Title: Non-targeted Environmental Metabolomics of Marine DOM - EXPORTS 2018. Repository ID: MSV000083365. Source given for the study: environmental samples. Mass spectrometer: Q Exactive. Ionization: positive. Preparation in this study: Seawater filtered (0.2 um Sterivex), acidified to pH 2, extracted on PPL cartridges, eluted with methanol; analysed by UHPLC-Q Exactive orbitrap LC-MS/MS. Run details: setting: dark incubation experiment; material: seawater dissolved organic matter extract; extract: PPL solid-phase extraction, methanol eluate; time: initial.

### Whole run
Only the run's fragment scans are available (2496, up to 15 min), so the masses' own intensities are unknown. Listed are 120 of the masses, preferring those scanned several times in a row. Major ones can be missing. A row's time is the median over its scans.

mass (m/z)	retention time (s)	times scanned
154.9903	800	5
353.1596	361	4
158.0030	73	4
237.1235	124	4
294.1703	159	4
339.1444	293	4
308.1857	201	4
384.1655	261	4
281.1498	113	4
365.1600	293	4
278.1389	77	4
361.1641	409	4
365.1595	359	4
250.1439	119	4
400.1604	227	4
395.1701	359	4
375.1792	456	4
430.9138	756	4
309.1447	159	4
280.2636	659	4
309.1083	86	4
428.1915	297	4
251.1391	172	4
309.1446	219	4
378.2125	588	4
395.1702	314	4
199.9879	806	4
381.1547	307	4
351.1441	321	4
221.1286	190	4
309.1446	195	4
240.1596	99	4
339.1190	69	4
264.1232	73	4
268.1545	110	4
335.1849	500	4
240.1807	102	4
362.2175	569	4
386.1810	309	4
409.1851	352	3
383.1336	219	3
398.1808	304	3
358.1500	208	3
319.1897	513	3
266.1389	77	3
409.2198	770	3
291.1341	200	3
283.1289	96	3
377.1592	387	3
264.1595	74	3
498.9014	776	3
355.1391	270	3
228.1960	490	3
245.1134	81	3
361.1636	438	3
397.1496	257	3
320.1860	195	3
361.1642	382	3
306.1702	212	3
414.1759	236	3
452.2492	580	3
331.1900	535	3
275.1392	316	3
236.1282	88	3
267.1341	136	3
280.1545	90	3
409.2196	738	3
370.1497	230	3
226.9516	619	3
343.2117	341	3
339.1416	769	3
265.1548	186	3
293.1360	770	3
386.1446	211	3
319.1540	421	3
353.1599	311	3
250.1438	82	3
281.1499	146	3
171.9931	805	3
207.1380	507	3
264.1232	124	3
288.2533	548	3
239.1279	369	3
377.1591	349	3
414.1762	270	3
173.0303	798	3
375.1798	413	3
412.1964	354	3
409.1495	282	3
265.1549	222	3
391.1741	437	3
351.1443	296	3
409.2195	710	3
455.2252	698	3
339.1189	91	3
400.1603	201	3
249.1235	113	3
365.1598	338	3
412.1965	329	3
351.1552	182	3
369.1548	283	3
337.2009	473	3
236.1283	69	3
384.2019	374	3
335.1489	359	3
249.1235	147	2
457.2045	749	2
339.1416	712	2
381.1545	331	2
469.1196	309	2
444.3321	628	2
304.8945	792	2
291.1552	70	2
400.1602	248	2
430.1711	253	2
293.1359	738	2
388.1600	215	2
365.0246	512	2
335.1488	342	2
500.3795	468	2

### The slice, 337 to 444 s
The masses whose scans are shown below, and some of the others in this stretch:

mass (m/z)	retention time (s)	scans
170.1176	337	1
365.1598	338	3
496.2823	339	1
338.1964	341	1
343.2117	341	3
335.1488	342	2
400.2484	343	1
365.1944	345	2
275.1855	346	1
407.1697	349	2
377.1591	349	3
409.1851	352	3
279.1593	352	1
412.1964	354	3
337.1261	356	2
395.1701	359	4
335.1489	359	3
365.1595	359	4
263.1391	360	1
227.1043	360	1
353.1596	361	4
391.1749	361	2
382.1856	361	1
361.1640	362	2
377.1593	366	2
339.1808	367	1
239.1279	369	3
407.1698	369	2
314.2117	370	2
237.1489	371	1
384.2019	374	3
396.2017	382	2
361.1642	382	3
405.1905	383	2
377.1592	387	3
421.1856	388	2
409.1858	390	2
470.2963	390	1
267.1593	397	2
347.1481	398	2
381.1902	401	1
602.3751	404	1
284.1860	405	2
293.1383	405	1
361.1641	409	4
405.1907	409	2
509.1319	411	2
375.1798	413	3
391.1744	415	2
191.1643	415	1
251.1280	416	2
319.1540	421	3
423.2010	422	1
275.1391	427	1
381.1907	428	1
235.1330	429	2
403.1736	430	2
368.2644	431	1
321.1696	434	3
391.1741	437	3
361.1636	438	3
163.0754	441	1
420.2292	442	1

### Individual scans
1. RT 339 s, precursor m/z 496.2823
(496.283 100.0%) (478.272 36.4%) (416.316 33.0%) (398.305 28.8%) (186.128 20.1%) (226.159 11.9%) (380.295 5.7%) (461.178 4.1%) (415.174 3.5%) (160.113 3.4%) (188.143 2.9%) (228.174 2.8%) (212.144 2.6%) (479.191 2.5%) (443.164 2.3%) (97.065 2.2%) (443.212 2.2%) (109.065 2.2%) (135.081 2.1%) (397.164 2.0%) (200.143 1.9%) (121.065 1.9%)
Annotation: Precursor ion composition C26H43NO6P+; no structure assigned.
Peaks:
496.283 C26H43NO6P+ (precursor)
478.272 C26H41NO5P+ (H2O lost)
416.316 C26H42NO3+ (HPO3 lost)
398.305 C26H40NO2+ (H3PO4 lost)
228.174 C16H22N+
226.159 C16H20N+
212.144 C15H18N+
200.143 C14H18N+
188.143 C13H18N+
186.128 C13H16N+
160.113 C11H14N+
135.081 C9H11O+
121.065 C8H9O+
109.065 C7H9O+
97.065 C6H9O+

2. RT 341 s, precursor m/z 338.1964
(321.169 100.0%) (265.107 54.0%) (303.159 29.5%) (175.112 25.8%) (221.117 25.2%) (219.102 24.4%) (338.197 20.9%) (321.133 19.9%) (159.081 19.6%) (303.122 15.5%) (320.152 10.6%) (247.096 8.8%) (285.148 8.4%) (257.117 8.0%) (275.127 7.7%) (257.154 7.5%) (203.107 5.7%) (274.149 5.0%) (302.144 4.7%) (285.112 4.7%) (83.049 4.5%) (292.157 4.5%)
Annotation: Composition C18H28NO5+; not identified further.
Peaks:
338.197 C18H28NO5+ (precursor)
321.169 C18H25O5+ (NH3 lost)
303.159 C18H23O4+ (H2O + NH3 lost)
285.148 C18H21O3+ (2 H2O + NH3 lost)
275.127 C16H19O4+
265.107 C14H17O5+ (C4H11N lost)
257.154 C17H21O2+
257.117 C16H17O3+
221.117 C13H17O3+
219.102 C13H15O3+
203.107 C13H15O2+
175.112 C12H15O+
159.081 C11H11O+
83.049 C5H7O+

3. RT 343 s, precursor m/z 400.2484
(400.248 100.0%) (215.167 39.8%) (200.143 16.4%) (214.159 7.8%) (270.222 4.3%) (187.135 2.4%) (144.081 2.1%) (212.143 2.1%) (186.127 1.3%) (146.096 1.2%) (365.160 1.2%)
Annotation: Tentative composition C24H34NO4+.
Peaks:
400.248 C24H34NO4+ (precursor)
270.222 C19H28N+
215.167 C15H21N+•
214.159 C15H20N+
212.143 C15H18N+
200.143 C14H18N+
144.081 C10H10N+

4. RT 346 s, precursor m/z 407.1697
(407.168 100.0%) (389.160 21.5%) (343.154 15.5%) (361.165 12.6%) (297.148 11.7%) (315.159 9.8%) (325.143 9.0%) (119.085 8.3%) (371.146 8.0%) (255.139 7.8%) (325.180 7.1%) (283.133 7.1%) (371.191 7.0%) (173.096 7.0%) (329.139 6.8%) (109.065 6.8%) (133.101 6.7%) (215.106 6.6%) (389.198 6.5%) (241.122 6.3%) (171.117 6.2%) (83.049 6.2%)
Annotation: Likely formula C21H26O8 ([M+H]+, ion C21H27O8+).
Peaks:
407.168 C21H27O8+ (precursor)
389.160 C21H25O7+ (H2O lost)
361.165 C20H25O6+ (CH2O2 lost)
343.154 C20H23O5+ (CH2O2 + H2O lost)
329.139 C19H21O5+ (C2H6O3 lost)
325.143 C20H21O4+
315.159 C19H23O4+ (C2H4O4 lost)
297.148 C19H21O3+
283.133 C18H19O3+
255.139 C17H19O2+
241.122 C16H17O2+
215.106 C14H15O2+
173.096 C12H13O+
171.117 C13H15+
133.101 C10H13+
119.085 C9H11+
109.065 C7H9O+
83.049 C5H7O+

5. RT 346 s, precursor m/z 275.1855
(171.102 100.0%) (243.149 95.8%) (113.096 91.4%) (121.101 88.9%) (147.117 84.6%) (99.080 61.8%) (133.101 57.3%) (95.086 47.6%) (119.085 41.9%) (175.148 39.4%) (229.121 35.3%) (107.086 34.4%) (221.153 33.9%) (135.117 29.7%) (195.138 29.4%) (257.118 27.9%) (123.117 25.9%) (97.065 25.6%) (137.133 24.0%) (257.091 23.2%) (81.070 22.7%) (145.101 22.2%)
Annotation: Likely formula C14H26O5 ([M+H]+, ion C14H27O5+).
Peaks:
221.153 C14H21O2+ (3 H2O lost)
195.138 C12H19O2+
175.148 C13H19+
171.102 C9H15O3+
147.117 C11H15+
145.101 C11H13+
137.133 C10H17+
135.117 C10H15+
133.101 C10H13+
123.117 C9H15+
121.101 C9H13+
119.085 C9H11+
113.096 C7H13O+
107.086 C8H11+
99.080 C6H11O+
97.065 C6H9O+
95.086 C7H11+
81.070 C6H9+

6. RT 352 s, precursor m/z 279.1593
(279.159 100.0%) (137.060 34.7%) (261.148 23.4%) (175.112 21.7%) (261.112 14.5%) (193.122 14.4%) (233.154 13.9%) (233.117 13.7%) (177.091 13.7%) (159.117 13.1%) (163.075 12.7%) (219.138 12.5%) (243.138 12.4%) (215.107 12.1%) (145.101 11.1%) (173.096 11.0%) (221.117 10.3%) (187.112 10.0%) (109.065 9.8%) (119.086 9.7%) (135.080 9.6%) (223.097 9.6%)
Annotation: Composition C16H23O4+; not identified further.
Peaks:
279.159 C16H23O4+ (precursor)
261.148 C16H21O3+ (H2O lost)
243.138 C16H19O2+ (2 H2O lost)
233.154 C15H21O2+ (CH2O2 lost)
233.117 C14H17O3+ (C2H6O lost)
223.097 C12H15O4+ (C4H8 lost)
221.117 C13H17O3+ (C3H6O lost)
219.138 C14H19O2+ (C2H4O2 lost)
215.107 C14H15O2+
193.122 C12H17O2+ (C4H6O2 lost)
187.112 C13H15O+ (C3H8O3 lost)
177.091 C11H13O2+
175.112 C12H15O+
173.096 C12H13O+
163.075 C10H11O2+
159.117 C12H15+
145.101 C11H13+
137.060 C8H9O2+
135.080 C9H11O+
119.086 C9H11+
109.065 C7H9O+

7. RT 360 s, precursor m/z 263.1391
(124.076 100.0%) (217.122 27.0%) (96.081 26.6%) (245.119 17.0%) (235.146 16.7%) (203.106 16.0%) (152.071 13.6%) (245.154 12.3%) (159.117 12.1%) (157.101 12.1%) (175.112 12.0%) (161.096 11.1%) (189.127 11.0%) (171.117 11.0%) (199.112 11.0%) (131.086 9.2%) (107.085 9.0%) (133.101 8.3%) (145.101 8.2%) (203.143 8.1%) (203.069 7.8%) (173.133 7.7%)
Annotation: Tentative composition C14H19N2O3+.
Peaks:
203.106 C13H15O2+ (CH4N2O lost)
189.127 C13H17O+ (CH2N2O2 lost)
175.112 C12H15O+ (C2H4N2O2 lost)
173.133 C13H17+ (CH2N2O3 lost)
171.117 C13H15+ (CH4N2O3 lost)
161.096 C11H13O+
159.117 C12H15+
157.101 C12H13+
152.071 C8H10NO2+
145.101 C11H13+
133.101 C10H13+
131.086 C10H11+
124.076 C7H10NO+
107.085 C8H11+
96.081 C6H10N+

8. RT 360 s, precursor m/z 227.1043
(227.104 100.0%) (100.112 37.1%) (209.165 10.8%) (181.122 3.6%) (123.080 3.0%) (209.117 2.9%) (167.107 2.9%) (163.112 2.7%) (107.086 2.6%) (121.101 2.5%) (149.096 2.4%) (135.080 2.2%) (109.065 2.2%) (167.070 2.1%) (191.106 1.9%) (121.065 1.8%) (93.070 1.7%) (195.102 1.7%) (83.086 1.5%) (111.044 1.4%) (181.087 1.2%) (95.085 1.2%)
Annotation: Composition C13H16NaO2+; not identified further. This ion alone may not settle the call.

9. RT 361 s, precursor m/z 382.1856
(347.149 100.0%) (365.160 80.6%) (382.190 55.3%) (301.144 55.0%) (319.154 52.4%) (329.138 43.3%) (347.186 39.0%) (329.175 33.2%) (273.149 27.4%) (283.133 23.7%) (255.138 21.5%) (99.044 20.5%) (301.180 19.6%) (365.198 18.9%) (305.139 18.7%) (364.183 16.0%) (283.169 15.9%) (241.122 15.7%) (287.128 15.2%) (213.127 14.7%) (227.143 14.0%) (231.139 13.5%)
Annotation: Neutral losses: NH3 to 365.160, H2O + NH3 to 347.149. Candidate ion formulas, none certain: C19H28NO7+ 0.75. If right, neutral C19H24O7, [M+NH4]+. Assuming C19H28NO7+: assigned product ions: 365.160 C19H25O7+, 347.149 C19H23O6+, 329.138 C19H21O5+, 319.154 C18H23O5+, 305.139 C17H21O5+, 301.144 C18H21O4+, 287.128 C17H19O4+, 283.133 C18H19O3+, 273.149 C17H21O3+, 255.138 C17H19O2+, 241.122 C16H17O2+, 231.139 C15H19O2+, 227.143 C16H19O+, 213.127 C15H17O+, 99.044 C5H7O2+.

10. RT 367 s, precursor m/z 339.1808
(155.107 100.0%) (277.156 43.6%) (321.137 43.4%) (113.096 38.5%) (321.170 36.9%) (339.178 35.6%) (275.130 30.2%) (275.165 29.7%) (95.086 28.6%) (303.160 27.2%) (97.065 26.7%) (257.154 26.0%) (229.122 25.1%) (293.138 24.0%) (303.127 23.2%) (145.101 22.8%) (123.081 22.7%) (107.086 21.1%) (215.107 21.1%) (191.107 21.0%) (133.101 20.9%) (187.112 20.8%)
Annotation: Composition C18H27O6+; not identified further.
Peaks:
339.178 C18H27O6+ (precursor)
321.170 C18H25O5+ (H2O lost)
303.160 C18H23O4+ (2 H2O lost)
293.138 C16H21O5+ (C2H6O lost)
275.165 C17H23O3+ (CH2O2 + H2O lost)
257.154 C17H21O2+
229.122 C15H17O2+
191.107 C12H15O2+
187.112 C13H15O+
155.107 C9H15O2+
145.101 C11H13+
133.101 C10H13+
113.096 C7H13O+
107.086 C8H11+
97.065 C6H9O+
95.086 C7H11+

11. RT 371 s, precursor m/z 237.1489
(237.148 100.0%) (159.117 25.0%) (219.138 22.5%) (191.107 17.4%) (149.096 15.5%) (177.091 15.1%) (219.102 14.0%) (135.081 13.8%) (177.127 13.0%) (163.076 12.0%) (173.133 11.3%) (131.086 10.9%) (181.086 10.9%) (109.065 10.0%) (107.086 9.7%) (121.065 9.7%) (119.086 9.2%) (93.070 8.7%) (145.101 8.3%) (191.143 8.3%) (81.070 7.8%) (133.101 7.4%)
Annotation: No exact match. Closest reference: Eremofortin B, C=C(C)C1CC2(C)C(=CC1=O)C1OC1C(O)C2C ([M+H]+ 249.1485), shifted by -12.0000 (-C). That gives C14H20O3 ([M+H]+). The link is tentative.
Peaks:
237.148 C14H21O3+ (precursor)
219.138 C14H19O2+ (H2O lost)
191.143 C13H19O+ (CH2O2 lost)
191.107 C12H15O2+ (C2H6O lost)
181.086 C10H13O3+ (C4H8 lost)
177.127 C12H17O+ (C2H4O2 lost)
177.091 C11H13O2+ (C3H8O lost)
173.133 C13H17+ (CH2O2 + H2O lost)
163.076 C10H11O2+ (C4H10O lost)
159.117 C12H15+ (C2H6O3 lost)
149.096 C10H13O+ (C4H8O2 lost)
145.101 C11H13+ (C3H8O3 lost)
135.081 C9H11O+
133.101 C10H13+
131.086 C10H11+
121.065 C8H9O+
119.086 C9H11+
109.065 C7H9O+
107.086 C8H11+
93.070 C7H9+
81.070 C6H9+

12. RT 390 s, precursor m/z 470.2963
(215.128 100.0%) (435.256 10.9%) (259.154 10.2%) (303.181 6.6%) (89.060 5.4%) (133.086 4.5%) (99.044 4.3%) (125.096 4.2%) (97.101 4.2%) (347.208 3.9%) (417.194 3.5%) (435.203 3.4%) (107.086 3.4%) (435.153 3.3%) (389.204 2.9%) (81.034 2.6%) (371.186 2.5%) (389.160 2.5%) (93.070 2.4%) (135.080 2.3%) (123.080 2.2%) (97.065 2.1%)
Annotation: Likely formula C21H40O10 ([M+NH4]+, ion C21H44NO10+).
Peaks:
215.128 C11H19O4+
133.086 C6H13O3+
125.096 C8H13O+
99.044 C5H7O2+
97.101 C7H13+
89.060 C4H9O2+
Chance of each structure for C21H40O10 [M+NH4]+:
O=C(O)CCCCCCCC(=O)OCCOCCOCCOCCOCCOCCO (in silico) (21%)
not listed (79%)

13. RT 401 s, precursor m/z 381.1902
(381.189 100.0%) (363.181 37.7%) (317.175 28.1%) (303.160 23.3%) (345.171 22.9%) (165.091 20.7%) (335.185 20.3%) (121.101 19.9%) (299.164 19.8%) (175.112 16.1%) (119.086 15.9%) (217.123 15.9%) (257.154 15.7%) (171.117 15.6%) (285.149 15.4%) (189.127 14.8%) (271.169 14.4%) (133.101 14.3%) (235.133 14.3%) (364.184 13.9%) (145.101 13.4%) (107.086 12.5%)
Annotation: Likely formula C20H28O7 ([M+H]+, ion C20H29O7+).
Peaks:
381.189 C20H29O7+ (precursor)
363.181 C20H27O6+ (H2O lost)
345.171 C20H25O5+ (2 H2O lost)
335.185 C19H27O5+ (CH2O2 lost)
317.175 C19H25O4+ (CH2O2 + H2O lost)
303.160 C18H23O4+ (C2H6O3 lost)
299.164 C19H23O3+
285.149 C18H21O3+
271.169 C18H23O2+
257.154 C17H21O2+
235.133 C14H19O3+
217.123 C14H17O2+
189.127 C13H17O+
175.112 C12H15O+
171.117 C13H15+
165.091 C10H13O2+
145.101 C11H13+
133.101 C10H13+
121.101 C9H13+
119.086 C9H11+
107.086 C8H11+

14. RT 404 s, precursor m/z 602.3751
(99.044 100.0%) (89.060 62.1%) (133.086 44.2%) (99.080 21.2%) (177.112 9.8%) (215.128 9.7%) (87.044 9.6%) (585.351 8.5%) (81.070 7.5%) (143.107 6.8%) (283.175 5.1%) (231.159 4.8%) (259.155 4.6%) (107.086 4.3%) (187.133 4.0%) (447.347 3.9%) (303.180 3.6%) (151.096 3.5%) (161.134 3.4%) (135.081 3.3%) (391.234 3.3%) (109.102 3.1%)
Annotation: Likely formula C27H52O13 ([M+NH4]+, ion C27H56NO13+).
Peaks:
283.175 C12H27O7+
231.159 C12H23O4+
215.128 C11H19O4+
187.133 C10H19O3+
177.112 C8H17O4+
143.107 C8H15O2+
133.086 C6H13O3+
107.086 C8H11+
99.080 C6H11O+
99.044 C5H7O2+
89.060 C4H9O2+
87.044 C4H7O2+
81.070 C6H9+

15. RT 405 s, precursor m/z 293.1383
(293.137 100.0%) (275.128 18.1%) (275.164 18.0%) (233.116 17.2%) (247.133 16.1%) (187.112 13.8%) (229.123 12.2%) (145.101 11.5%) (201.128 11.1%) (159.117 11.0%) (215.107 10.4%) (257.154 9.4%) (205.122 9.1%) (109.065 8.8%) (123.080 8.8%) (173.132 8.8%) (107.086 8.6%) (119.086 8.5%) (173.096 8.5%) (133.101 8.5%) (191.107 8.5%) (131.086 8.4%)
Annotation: Composition C16H21O5+; not identified further.
Peaks:
293.137 C16H21O5+ (precursor)
275.128 C16H19O4+ (H2O lost)
247.133 C15H19O3+ (CH2O2 lost)
233.116 C14H17O3+ (C2H4O2 lost)
229.123 C15H17O2+ (CH2O2 + H2O lost)
215.107 C14H15O2+ (C2H6O3 lost)
205.122 C13H17O2+ (C3H4O3 lost)
201.128 C14H17O+ (C2H4O4 lost)
191.107 C12H15O2+
187.112 C13H15O+
173.132 C13H17+
173.096 C12H13O+
159.117 C12H15+
145.101 C11H13+
133.101 C10H13+
131.086 C10H11+
119.086 C9H11+
109.065 C7H9O+
107.086 C8H11+

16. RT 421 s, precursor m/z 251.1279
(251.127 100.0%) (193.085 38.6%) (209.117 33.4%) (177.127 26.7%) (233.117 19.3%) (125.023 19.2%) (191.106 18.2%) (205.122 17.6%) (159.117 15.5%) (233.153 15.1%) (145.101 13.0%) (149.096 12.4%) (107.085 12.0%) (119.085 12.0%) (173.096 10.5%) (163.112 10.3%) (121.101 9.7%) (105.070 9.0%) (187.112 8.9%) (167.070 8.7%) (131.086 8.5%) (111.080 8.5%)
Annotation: Composition C14H19O4+; not identified further.
Peaks:
251.127 C14H19O4+ (precursor)
233.117 C14H17O3+ (H2O lost)
209.117 C12H17O3+ (C2H2O lost)
205.122 C13H17O2+ (CH2O2 lost)
193.085 C11H13O3+ (C3H6O lost)
191.106 C12H15O2+ (C2H4O2 lost)
187.112 C13H15O+ (CH2O2 + H2O lost)
177.127 C12H17O+ (C2H2O3 lost)
173.096 C12H13O+ (C2H6O3 lost)
167.070 C9H11O3+ (C5H8O lost)
163.112 C11H15O+ (C3H4O3 lost)
159.117 C12H15+ (C2H4O4 lost)
149.096 C10H13O+
145.101 C11H13+
131.086 C10H11+
125.023 C6H5O3+
121.101 C9H13+
119.085 C9H11+
111.080 C7H11O+
107.085 C8H11+
105.070 C8H9+

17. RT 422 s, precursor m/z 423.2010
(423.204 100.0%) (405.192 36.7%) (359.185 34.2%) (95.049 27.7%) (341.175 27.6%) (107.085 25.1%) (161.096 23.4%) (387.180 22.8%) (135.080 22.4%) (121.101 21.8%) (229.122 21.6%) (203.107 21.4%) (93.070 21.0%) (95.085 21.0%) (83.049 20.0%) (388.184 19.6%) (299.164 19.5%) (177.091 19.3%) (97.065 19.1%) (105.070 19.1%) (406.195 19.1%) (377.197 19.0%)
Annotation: Likely formula C22H30O8 ([M+H]+, ion C22H31O8+).
Peaks:
423.204 C22H31O8+ (precursor)
405.192 C22H29O7+ (H2O lost)
387.180 C22H27O6+ (2 H2O lost)
377.197 C21H29O6+ (CH2O2 lost)
359.185 C21H27O5+ (CH2O2 + H2O lost)
341.175 C21H25O4+
299.164 C19H23O3+
229.122 C15H17O2+
203.107 C13H15O2+
177.091 C11H13O2+
161.096 C11H13O+
135.080 C9H11O+
121.101 C9H13+
107.085 C8H11+
105.070 C8H9+
97.065 C6H9O+
95.085 C7H11+
95.049 C6H7O+
93.070 C7H9+
83.049 C5H7O+

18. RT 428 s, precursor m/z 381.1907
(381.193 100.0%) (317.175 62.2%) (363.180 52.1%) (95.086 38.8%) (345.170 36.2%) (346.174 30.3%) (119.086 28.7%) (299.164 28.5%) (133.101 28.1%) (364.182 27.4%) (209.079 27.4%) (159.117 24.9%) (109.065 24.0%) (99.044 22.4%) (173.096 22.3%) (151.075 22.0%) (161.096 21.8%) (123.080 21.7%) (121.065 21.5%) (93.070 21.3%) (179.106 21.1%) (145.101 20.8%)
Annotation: Likely formula C20H28O7 ([M+H]+, ion C20H29O7+).
Peaks:
381.193 C20H29O7+ (precursor)
363.180 C20H27O6+ (H2O lost)
345.170 C20H25O5+ (2 H2O lost)
317.175 C19H25O4+ (CH2O2 + H2O lost)
299.164 C19H23O3+
179.106 C11H15O2+
173.096 C12H13O+
161.096 C11H13O+
159.117 C12H15+
151.075 C9H11O2+
145.101 C11H13+
133.101 C10H13+
121.065 C8H9O+
119.086 C9H11+
109.065 C7H9O+
99.044 C5H7O2+
95.086 C7H11+
93.070 C7H9+

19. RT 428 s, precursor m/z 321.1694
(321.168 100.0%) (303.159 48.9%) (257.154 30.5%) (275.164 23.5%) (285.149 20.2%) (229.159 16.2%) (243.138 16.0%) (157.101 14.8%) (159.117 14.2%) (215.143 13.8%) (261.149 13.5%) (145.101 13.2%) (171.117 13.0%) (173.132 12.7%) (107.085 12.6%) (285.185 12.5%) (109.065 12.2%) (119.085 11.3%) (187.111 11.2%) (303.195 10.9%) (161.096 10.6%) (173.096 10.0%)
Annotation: Level 3: related to the [M+H]+ ion of Burrodin, C=C1C(=O)OC2CC(C)C3C(O)CC(=O)C3(C)CC12, with +C3H4O (+56.0262 Da). Likely C18H24O5, observed as [M+H]+. The formula is firmer than the structure.
Peaks:
321.168 C18H25O5+ (precursor)
303.159 C18H23O4+ (H2O lost)
285.149 C18H21O3+ (2 H2O lost)
275.164 C17H23O3+ (CH2O2 lost)
261.149 C16H21O3+ (C2H4O2 lost)
257.154 C17H21O2+ (CH2O2 + H2O lost)
243.138 C16H19O2+ (C2H6O3 lost)
229.159 C16H21O+ (C2H4O4 lost)
215.143 C15H19O+
187.111 C13H15O+
173.132 C13H17+
173.096 C12H13O+
161.096 C11H13O+
159.117 C12H15+
157.101 C12H13+
145.101 C11H13+
119.085 C9H11+
109.065 C7H9O+
107.085 C8H11+

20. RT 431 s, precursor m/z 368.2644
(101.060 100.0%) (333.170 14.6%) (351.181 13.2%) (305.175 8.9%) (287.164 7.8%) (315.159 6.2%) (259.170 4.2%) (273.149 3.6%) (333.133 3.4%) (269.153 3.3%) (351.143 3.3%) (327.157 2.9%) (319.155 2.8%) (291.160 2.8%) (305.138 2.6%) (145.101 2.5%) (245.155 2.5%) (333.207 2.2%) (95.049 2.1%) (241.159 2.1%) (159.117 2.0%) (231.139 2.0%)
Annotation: Likely formula C17H34O7 ([M+NH4]+, ion C17H38NO7+).
Peaks:
101.060 C5H9O2+

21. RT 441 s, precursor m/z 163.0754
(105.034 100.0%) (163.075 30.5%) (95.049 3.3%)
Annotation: Composition C10H11O2+; not identified further.
Peaks:
163.075 C10H11O2+ (precursor)
105.034 C7H5O+ (C3H6O lost)

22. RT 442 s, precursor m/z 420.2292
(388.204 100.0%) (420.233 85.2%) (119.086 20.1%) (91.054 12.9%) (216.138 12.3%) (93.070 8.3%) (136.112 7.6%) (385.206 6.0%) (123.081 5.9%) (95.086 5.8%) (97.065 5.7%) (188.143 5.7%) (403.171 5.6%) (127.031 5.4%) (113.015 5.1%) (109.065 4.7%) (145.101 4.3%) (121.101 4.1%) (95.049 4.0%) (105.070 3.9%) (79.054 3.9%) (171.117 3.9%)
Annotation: Small ions: 136.112 C9H14N+, 119.086 C9H11+, 97.065 C6H9O+, 95.086 C7H11+, 93.070 C7H9+, 91.054 C7H7+.

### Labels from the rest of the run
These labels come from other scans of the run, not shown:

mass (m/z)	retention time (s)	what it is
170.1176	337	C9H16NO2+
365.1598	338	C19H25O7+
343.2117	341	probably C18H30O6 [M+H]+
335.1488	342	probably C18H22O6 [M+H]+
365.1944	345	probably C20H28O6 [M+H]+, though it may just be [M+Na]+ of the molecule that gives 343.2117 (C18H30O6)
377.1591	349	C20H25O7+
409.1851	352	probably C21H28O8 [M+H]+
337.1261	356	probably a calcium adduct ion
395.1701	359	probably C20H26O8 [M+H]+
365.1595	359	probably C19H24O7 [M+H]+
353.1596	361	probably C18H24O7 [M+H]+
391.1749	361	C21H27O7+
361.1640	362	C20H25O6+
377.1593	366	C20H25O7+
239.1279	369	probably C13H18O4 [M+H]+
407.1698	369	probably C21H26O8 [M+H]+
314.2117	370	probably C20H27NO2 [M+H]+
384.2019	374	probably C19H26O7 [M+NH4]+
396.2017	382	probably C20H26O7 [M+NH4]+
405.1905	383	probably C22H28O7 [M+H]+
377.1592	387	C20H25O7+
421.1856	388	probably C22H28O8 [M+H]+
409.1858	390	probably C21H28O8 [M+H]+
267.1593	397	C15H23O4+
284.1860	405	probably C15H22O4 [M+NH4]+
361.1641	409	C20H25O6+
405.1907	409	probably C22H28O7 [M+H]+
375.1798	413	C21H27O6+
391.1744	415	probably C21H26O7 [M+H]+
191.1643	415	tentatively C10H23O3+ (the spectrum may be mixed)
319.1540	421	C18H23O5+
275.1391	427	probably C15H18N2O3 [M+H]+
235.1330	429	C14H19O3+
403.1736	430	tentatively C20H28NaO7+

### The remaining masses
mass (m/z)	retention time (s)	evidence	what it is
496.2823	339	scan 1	C26H43NO6P+
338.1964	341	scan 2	C18H28NO5+
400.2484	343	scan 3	tentatively C24H34NO4+
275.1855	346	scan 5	probably C14H26O5 [M+H]+
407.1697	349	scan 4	probably C21H26O8 [M+H]+
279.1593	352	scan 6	C16H23O4+
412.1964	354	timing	probably [M+NH4]+ of the molecule that gives 395.1701 (C20H26O8)
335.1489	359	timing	probably [M+H-H2O]+ of the molecule that gives 353.1596 (C18H24O7)
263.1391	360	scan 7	tentatively C14H19N2O3+
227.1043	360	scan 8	probably C13H16NaO2+
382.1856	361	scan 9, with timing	probably [M+NH4]+ of the molecule that gives 365.1595 (C19H24O7)
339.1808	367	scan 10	C18H27O6+
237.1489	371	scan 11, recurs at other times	probably C14H20O3 [M+H]+ (perhaps background, or a peak's tail)
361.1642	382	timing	probably [M+H-H2O]+ of the molecule that gives 396.2017 (C20H26O7)
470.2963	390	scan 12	probably C21H40O10 [M+NH4]+
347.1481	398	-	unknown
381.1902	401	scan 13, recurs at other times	probably C20H28O7 [M+H]+ (perhaps background, or a peak's tail)
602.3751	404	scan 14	probably C27H52O13 [M+NH4]+
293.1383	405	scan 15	C16H21O5+
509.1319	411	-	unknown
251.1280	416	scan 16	C14H19O4+
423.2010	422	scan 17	probably C22H30O8 [M+H]+
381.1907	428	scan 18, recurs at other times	probably C20H28O7 [M+H]+ (perhaps background, or a peak's tail)
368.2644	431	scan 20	probably C17H34O7 [M+NH4]+
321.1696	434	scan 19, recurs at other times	probably C18H24O5 [M+H]+ (perhaps background, or a peak's tail)
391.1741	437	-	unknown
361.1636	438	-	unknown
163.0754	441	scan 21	C10H11O2+
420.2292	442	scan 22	unknown

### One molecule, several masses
- At 359 s, 2 masses probably come from one molecule, C20H26O8: 395.1701 [M+H]+ and 412.1964 [M+NH4]+.
- At 359 s, 2 masses probably come from one molecule, C19H24O7: 365.1595 [M+H]+ and 382.1856 [M+NH4]+.
- At 361 s, 2 masses probably come from one molecule, C18H24O7: 353.1596 [M+H]+ and 335.1489 [M+H-H2O]+.
- At 382 s, 2 masses probably come from one molecule, C20H26O7: 396.2017 [M+NH4]+ and 361.1642 [M+H-H2O]+.